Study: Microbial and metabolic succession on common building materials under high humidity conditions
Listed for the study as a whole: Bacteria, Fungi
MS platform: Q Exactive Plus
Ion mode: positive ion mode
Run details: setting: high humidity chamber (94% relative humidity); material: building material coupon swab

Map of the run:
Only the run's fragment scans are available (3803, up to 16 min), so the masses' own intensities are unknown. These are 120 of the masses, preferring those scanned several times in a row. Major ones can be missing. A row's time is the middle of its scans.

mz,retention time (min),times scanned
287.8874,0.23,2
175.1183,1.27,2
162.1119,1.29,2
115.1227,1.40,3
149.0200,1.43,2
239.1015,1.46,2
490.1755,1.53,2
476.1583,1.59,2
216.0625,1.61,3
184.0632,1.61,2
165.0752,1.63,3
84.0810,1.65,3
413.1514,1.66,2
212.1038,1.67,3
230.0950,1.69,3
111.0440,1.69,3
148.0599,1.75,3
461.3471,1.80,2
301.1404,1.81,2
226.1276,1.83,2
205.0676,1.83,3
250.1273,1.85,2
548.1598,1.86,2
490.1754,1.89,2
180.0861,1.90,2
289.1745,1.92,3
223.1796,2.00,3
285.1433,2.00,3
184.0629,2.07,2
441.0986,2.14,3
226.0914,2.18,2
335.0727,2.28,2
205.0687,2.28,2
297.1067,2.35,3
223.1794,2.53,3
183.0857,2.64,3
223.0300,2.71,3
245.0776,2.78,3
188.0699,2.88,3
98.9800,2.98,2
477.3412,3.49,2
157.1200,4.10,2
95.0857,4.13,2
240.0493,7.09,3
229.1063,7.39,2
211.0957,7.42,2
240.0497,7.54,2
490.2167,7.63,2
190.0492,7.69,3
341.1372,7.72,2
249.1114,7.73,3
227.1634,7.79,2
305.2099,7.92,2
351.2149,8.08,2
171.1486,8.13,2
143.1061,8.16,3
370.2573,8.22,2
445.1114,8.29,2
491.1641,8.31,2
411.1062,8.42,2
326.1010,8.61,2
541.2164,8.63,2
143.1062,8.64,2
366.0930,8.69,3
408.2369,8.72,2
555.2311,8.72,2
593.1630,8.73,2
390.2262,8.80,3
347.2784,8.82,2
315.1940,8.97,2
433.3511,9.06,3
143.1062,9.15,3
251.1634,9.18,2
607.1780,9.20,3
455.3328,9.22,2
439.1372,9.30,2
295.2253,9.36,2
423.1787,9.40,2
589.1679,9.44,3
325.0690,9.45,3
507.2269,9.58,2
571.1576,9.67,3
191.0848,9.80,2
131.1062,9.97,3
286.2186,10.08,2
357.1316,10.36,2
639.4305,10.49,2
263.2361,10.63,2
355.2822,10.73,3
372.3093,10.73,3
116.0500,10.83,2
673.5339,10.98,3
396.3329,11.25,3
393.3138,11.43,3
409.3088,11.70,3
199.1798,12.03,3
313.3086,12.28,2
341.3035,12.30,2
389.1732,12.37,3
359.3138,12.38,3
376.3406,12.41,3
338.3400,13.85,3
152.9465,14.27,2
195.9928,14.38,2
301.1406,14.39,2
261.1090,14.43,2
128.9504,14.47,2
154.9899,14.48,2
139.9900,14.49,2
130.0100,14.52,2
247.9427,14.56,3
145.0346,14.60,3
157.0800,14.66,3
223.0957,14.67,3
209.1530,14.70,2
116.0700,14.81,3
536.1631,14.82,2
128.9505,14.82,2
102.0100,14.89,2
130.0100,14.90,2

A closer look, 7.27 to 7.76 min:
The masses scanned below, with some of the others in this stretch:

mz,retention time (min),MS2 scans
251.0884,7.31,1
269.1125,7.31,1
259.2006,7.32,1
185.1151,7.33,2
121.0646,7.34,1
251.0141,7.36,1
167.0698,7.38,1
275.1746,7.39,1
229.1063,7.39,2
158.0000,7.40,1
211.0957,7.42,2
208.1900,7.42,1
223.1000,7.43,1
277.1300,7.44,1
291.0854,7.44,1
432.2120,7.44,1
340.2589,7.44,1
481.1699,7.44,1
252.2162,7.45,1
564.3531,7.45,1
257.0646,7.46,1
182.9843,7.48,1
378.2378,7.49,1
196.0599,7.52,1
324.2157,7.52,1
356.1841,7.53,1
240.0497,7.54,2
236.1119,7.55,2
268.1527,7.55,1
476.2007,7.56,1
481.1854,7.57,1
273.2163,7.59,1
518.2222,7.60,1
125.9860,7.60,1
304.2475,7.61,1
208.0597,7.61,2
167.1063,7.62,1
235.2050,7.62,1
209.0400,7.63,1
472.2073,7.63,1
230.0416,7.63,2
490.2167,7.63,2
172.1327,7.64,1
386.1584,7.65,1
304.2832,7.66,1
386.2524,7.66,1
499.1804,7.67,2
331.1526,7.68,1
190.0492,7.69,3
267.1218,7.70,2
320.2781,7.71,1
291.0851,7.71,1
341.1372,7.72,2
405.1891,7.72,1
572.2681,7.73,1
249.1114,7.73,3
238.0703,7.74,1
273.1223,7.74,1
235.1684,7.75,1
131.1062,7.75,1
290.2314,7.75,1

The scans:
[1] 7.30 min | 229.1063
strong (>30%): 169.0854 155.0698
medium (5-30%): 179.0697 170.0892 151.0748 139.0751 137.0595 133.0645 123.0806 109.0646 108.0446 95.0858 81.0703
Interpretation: Likely formula C11H16O5 ([M+H]+, ion C11H17O5+). Estimated probability 0.97.
Peak assignments:
  81.0703 C6H9+
  95.0858 C7H11+
  109.0646 C7H9O+
  123.0806 C8H11O+
  133.0645 C9H9O+
  137.0595 C8H9O2+
  139.0751 C8H11O2+
  151.0748 C9H11O2+
  155.0698 C8H11O3+
  169.0854 C9H13O3+
  179.0697 C10H11O3+

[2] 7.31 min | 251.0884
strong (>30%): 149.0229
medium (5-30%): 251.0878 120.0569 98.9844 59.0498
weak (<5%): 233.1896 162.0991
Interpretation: Elutes with scan 1, and together they fit one molecule, C11H16O5, as [M+H]+ there and [M+Na]+ here. Going by this scan only: Low-mass fragments fit 59.0498 C3H7O+. Formula candidates: C11H16NaO5+, score 0.09. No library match.

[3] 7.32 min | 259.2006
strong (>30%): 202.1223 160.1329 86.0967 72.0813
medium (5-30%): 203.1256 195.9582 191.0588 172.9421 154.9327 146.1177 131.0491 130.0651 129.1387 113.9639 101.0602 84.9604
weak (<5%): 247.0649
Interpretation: Tentative composition C13H27N2O3+. A better scan would help confirm this. Estimated probability 0.81.
Peak assignments:
  72.0813 C4H10N+
  86.0967 C5H12N+
  101.0602 C5H9O2+
  129.1387 C7H17N2+
  130.0651 C9H8N+
  131.0491 C9H7O+
  146.1177 C7H16NO2+
  160.1329 C8H18NO2+

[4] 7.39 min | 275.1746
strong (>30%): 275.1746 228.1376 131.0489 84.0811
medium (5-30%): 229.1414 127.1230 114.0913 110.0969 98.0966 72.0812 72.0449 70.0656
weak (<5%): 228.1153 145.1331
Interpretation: Tentative composition C16H23N2O2+. Another ion of the same compound would help confirm this. Estimated probability 0.59.
Peak assignments:
  70.0656 C4H8N+
  72.0449 C3H6NO+
  72.0812 C4H10N+
  84.0811 C5H10N+
  98.0966 C6H12N+
  110.0969 C7H12N+
  114.0913 C6H12NO+
  127.1230 C7H15N2+
  131.0489 C9H7O+
  145.1331 C7H17N2O+
  228.1376 C15H18NO+
  275.1746 C16H23N2O2+ (precursor)

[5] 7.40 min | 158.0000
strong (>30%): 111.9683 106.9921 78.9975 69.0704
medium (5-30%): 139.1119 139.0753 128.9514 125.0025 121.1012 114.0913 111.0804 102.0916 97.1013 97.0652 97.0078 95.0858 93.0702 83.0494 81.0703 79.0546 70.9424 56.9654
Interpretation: Formula: undetermined. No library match.

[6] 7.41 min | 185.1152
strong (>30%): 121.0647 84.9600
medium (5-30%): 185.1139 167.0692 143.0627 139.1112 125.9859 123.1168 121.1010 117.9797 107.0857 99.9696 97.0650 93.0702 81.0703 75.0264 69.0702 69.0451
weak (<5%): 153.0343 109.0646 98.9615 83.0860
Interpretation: Composition C10H17O3+; not identified further. A better scan would help confirm this.

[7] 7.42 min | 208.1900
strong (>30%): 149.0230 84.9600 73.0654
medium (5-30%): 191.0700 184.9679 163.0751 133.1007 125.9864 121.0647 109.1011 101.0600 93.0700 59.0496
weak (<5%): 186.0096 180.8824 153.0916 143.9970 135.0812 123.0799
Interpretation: Tentative composition C10H26NO3+. Some main peaks are unassigned, so the spectrum may be mixed.

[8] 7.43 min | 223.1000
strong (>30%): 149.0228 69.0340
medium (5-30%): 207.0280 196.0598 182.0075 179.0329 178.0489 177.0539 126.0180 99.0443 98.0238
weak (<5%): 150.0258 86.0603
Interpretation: Formula: undetermined. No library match.

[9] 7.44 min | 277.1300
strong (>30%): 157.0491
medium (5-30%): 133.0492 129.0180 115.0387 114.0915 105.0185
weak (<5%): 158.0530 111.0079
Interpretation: Low-mass fragments fit 115.0387 C5H7O3+, 114.0915 C6H12NO+, 105.0185 C3H5O4+. Formula: undetermined. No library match.

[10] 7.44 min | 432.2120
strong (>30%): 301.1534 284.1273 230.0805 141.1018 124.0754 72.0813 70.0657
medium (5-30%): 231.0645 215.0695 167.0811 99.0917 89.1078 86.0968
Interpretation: Low-mass fragments fit 99.0917 C5H11N2+, 89.1078 C4H13N2+, 86.0968 C5H12N+, 72.0813 C4H10N+, 70.0657 C4H8N+. Commonly read as 70.0657 (proline immonium), though other structures fit. Formula candidates: C22H30N3O6+, score 0.38. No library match.

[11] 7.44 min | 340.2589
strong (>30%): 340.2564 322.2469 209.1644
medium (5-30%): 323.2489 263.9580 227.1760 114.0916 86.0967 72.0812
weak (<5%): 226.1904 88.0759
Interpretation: [M+H]+ of C18H33N3O3, probably O=C1CCCCCNC(=O)CCCCCNC(=O)CCCCCN1. Estimated probability 0.74. Class: Lactams.
Peak assignments:
  72.0812 C4H10N+
  86.0967 C5H12N+
  88.0759 C4H10NO+
  114.0916 C6H12NO+
  209.1644 C12H21N2O+
  226.1904 C12H24N3O+
  227.1760 C12H23N2O2+
  322.2469 C18H32N3O2+
  340.2564 C18H34N3O3+ (precursor)
Candidates for C18H33N3O3 [M+H]+, with the chance of each:
  0.74 O=C1CCCCCNC(=O)CCCCCNC(=O)CCCCCN1
  0.26 something else

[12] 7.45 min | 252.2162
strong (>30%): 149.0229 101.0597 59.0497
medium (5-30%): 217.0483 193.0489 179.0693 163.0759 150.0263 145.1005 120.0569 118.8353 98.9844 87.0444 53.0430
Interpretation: Formula: undetermined. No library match.

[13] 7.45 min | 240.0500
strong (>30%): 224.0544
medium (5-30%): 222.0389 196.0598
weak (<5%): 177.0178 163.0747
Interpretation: Tentative composition C10H10NO6+.

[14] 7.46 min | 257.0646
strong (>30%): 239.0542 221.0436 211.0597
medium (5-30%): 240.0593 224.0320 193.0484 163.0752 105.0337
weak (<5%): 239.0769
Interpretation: Likely formula C11H12O7 ([M+H]+, ion C11H13O7+). Estimated probability 0.92.
Peak assignments:
  105.0337 C7H5O+
  193.0484 C10H9O4+
  211.0597 C10H11O5+
  221.0436 C11H9O5+
  239.0542 C11H11O6+

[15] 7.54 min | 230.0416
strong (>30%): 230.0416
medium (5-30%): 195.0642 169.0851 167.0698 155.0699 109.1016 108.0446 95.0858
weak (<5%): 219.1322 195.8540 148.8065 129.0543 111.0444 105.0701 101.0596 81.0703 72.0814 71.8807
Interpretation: Composition C10H9NNaO4+; not identified further. Another ion of the same compound would help confirm this.

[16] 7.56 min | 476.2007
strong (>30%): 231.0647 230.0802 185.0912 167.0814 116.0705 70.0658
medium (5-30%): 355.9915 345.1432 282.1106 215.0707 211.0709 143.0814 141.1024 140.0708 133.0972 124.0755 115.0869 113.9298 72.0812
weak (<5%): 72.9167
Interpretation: Low-mass fragments fit 143.0814 C6H11N2O2+, 141.1024 C7H13N2O+, 140.0708 C7H10NO2+, 133.0972 C5H13N2O2+, 116.0705 C5H10NO2+, 115.0869 C5H11N2O+, 72.0812 C4H10N+, 70.0658 C4H8N+. Commonly read as 70.0658 (proline immonium), though other structures fit. Formula candidates: C23H30N3O8+, score 0.09. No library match.

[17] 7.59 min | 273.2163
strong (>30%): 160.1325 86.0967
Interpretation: Likely formula C14H28N2O3 ([M+H]+, ion C14H29N2O3+). Estimated probability 0.98. Class: Carboxylic acids and derivatives.
Peak assignments:
  86.0967 C5H12N+
  160.1325 C8H18NO2+

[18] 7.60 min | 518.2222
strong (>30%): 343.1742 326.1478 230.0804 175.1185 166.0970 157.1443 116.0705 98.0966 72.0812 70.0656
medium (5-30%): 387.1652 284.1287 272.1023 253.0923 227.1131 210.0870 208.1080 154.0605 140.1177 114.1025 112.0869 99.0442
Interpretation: Low-mass fragments fit 166.0970 C8H12N3O+, 157.1443 C7H17N4+, 154.0605 C6H8N3O2+, 140.1177 C7H14N3+, 116.0705 C5H10NO2+, 99.0442 C5H7O2+, 98.0966 C6H12N+, 72.0812 C4H10N+, 70.0656 C4H8N+. Commonly read as 70.0656 (proline immonium), though other structures fit. Formula: undetermined. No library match.

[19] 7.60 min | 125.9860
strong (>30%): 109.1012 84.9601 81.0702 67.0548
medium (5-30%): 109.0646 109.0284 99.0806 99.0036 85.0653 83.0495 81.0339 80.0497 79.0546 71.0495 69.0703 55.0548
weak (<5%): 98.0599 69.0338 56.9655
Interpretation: Formula: undetermined. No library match.

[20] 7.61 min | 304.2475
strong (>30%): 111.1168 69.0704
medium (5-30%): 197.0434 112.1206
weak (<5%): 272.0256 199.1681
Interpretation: [M+NH4]+ of C16H30O4, probably 2,2,4-Trimethyl-1,3-pentadienol diisobutyrate, CC(C)C(=O)OCC(C)(C)C(OC(=O)C(C)C)C(C)C. Estimated probability 0.74. Class: Carboxylic acids and derivatives.
Peak assignments:
  69.0704 C5H9+
  111.1168 C8H15+
  199.1681 C12H23O2+
Candidates for C16H30O4 [M+NH4]+, with the chance of each:
  0.74 2,2,4-Trimethyl-1,3-pentadienol diisobutyrate, CC(C)C(=O)OCC(C)(C)C(OC(=O)C(C)C)C(C)C
  0.26 something else

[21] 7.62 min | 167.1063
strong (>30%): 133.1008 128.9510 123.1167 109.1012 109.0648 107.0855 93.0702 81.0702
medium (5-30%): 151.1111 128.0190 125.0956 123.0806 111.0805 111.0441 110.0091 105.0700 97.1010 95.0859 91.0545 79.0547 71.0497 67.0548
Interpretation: Likely formula C10H14O2 ([M+H]+, ion C10H15O2+). Estimated probability 0.76.
Peak assignments:
  67.0548 C5H7+
  71.0497 C4H7O+
  79.0547 C6H7+
  81.0702 C6H9+
  91.0545 C7H7+
  93.0702 C7H9+
  95.0859 C7H11+
  97.1010 C7H13+
  105.0700 C8H9+
  107.0855 C8H11+
  109.0648 C7H9O+
  109.1012 C8H13+
  111.0441 C6H7O2+
  111.0805 C7H11O+
  123.0806 C8H11O+
  123.1167 C9H15+
  125.0956 C8H13O+
Candidates for C10H14O2 [M+H]+, with the chance of each:
  0.07 Nepetalactone, CC1=COC(=O)C2C(C)CCC12
  0.04 Wine lactone, CC1=CC2OC(=O)C(C)C2CC1
  0.89 something else

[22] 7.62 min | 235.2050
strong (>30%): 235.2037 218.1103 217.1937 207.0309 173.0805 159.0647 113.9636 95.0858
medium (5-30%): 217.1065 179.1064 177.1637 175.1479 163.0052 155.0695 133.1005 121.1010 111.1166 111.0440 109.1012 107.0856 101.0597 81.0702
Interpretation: Low-mass fragments fit 133.1005 C10H13+, 121.1010 C9H13+, 111.1166 C8H15+, 109.1012 C8H13+, 107.0856 C8H11+, 95.0858 C7H11+, 81.0702 C6H9+. Formula: undetermined. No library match.

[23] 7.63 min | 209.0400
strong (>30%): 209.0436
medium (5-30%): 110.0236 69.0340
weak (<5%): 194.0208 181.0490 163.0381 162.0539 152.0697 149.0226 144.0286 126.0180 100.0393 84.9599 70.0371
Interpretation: Low-mass fragments fit 69.0340 C4H5O+. Formula: undetermined. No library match.

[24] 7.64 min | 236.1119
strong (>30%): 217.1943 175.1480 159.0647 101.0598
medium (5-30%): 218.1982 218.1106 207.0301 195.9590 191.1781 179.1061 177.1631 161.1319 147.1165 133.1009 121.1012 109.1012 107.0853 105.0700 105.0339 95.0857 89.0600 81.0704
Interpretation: Tentatively triacetin, CC(=O)OCC(COC(C)=O)OC(C)=O (C9H14O6, [M+NH4]+). Estimated probability 0.51.
Peak assignments:
  81.0704 C6H9+
  89.0600 C4H9O2+
  95.0857 C7H11+
  101.0598 C5H9O2+
  105.0339 C7H5O+
  105.0700 C8H9+
  107.0853 C8H11+
  109.1012 C8H13+
  159.0647 C7H11O4+
Candidates for C9H14O6 [M+NH4]+, with the chance of each:
  0.51 triacetin, CC(=O)OCC(COC(C)=O)OC(C)=O
  0.15 1,1-diacetyloxypropan-2-yl acetate, CC(=O)OC(C)C(OC(C)=O)OC(C)=O
  0.34 something else

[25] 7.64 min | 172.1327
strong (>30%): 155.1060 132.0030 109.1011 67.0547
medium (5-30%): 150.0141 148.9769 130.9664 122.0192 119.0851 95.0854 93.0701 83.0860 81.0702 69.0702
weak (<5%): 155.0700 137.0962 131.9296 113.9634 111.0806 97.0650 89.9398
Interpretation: Composition C9H18NO2+; not identified further. Estimated probability 0.99.
Peak assignments:
  67.0547 C5H7+
  69.0702 C5H9+
  81.0702 C6H9+
  83.0860 C6H11+
  93.0701 C7H9+
  95.0854 C7H11+
  97.0650 C6H9O+
  109.1011 C8H13+
  111.0806 C7H11O+
  119.0851 C9H11+
  137.0962 C9H13O+
  155.1060 C9H15O2+

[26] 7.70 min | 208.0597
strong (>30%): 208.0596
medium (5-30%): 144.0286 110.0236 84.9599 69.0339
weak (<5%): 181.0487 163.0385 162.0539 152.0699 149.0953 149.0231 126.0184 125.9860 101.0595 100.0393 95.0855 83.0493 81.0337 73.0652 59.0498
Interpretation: Likely formula C10H9NO4 ([M+H]+, ion C10H10NO4+). Estimated probability 0.75.
Peak assignments:
  69.0339 C4H5O+
  81.0337 C5H5O+
  83.0493 C5H7O+
  100.0393 C4H6NO2+
  110.0236 C5H4NO2+
  126.0184 C5H4NO3+
  144.0286 C5H6NO4+
  149.0231 C8H5O3+
  152.0699 C8H10NO2+
  162.0539 C9H8NO2+
  163.0385 C9H7O3+
  181.0487 C9H9O4+
  208.0596 C10H10NO4+ (precursor)
Candidates for C10H9NO4 [M+H]+, with the chance of each:
  0.41 Pyranonigrin S, CC=Cc1oc2c(c(=O)c1O)C(=O)NC2
  0.04 CC=Cc1oc2c(c(=O)c1O)NCC2=O
  0.55 something else

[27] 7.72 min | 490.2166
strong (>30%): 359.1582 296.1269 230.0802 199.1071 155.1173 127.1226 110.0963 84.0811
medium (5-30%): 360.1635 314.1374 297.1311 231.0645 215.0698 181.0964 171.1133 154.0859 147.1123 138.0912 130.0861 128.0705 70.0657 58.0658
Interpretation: Low-mass fragments fit 147.1123 C6H15N2O2+, 127.1226 C7H15N2+, 110.0963 C7H12N+, 84.0811 C5H10N+, 70.0657 C4H8N+, 58.0658 C3H8N+. Commonly read as 84.0811 (lysine or pipecolate immonium), 70.0657 (proline immonium), though other structures fit. Formula candidates: C24H32N3O8+, score 0.12. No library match.

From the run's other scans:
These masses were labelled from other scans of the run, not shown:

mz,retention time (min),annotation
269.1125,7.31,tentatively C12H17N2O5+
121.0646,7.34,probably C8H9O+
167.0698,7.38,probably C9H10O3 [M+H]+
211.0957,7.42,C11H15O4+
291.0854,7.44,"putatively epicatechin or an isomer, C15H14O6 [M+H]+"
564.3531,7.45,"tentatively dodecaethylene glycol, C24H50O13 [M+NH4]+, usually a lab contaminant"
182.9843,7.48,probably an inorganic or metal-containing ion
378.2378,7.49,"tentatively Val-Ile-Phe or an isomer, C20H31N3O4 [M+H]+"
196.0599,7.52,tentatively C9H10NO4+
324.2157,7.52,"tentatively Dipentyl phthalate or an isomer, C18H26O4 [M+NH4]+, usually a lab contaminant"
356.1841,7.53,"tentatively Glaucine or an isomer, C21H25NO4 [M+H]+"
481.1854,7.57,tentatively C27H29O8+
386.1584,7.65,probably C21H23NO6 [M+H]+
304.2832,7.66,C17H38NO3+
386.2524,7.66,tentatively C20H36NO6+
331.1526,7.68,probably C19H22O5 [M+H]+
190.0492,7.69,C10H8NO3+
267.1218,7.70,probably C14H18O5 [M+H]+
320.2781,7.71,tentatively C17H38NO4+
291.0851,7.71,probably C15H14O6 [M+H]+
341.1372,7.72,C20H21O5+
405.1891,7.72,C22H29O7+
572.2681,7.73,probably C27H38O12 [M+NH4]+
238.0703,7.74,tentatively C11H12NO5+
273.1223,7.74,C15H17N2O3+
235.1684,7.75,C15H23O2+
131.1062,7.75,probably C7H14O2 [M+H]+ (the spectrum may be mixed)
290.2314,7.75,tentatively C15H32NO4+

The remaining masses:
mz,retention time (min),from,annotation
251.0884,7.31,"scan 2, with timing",probably [M+Na]+ of the molecule that gives 229.1063 (C11H16O5)
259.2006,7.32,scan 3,tentatively C13H27N2O3+
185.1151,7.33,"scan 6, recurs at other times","probably C10H17O3+ (perhaps background, or a peak's tail)"
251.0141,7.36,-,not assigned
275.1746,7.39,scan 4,tentatively C16H23N2O2+
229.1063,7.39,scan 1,probably C11H16O5 [M+H]+
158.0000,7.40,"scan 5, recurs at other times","not assigned (perhaps background, or a peak's tail)"
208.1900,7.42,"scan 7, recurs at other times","tentatively C10H26NO3+ (the spectrum may be mixed) (perhaps background, or a peak's tail)"
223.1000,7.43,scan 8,not assigned
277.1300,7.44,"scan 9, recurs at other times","not assigned (perhaps background, or a peak's tail)"
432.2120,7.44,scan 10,not assigned
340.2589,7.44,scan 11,"likely O=C1CCCCCNC(=O)CCCCCNC(=O)CCCCCN1, C18H33N3O3 [M+H]+, usually a lab contaminant"
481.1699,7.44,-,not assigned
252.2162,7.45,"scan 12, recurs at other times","not assigned (perhaps background, or a peak's tail)"
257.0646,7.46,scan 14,probably C11H12O7 [M+H]+
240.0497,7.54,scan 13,tentatively C10H10NO6+
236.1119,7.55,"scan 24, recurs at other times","tentatively triacetin, C9H14O6 [M+NH4]+ (perhaps background, or a peak's tail)"
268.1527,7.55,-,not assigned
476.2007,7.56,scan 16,not assigned
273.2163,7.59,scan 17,probably C14H28N2O3 [M+H]+
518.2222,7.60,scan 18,not assigned
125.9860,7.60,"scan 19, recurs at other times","not assigned (perhaps background, or a peak's tail)"
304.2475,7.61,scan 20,"likely 2,2,4-Trimethyl-1,3-pentadienol diisobutyrate, C16H30O4 [M+NH4]+, usually a lab contaminant"
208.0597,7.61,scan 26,probably C10H9NO4 [M+H]+
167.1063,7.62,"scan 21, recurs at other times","probably C10H14O2 [M+H]+ (perhaps background, or a peak's tail)"
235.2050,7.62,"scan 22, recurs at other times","not assigned (perhaps background, or a peak's tail)"
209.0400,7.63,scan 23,not assigned
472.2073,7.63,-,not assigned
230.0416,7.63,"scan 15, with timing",probably [M+Na]+ of the molecule that gives 208.0597 (C10H9NO4)
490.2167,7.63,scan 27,not assigned
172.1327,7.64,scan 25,C9H18NO2+
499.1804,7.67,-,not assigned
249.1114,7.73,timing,probably [M+H-H2O]+ of the molecule that gives 267.1218 (C14H18O5)

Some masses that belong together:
- At 7.39 min, 2 masses probably come from one molecule, C11H16O5: 229.1063 [M+H]+ and 251.0884 [M+Na]+.
- At 7.61 min, 2 masses probably come from one molecule, C10H9NO4: 208.0597 [M+H]+ and 230.0416 [M+Na]+.
- At 7.70 min, 2 masses probably come from one molecule, C14H18O5: 267.1218 [M+H]+ and 249.1114 [M+H-H2O]+.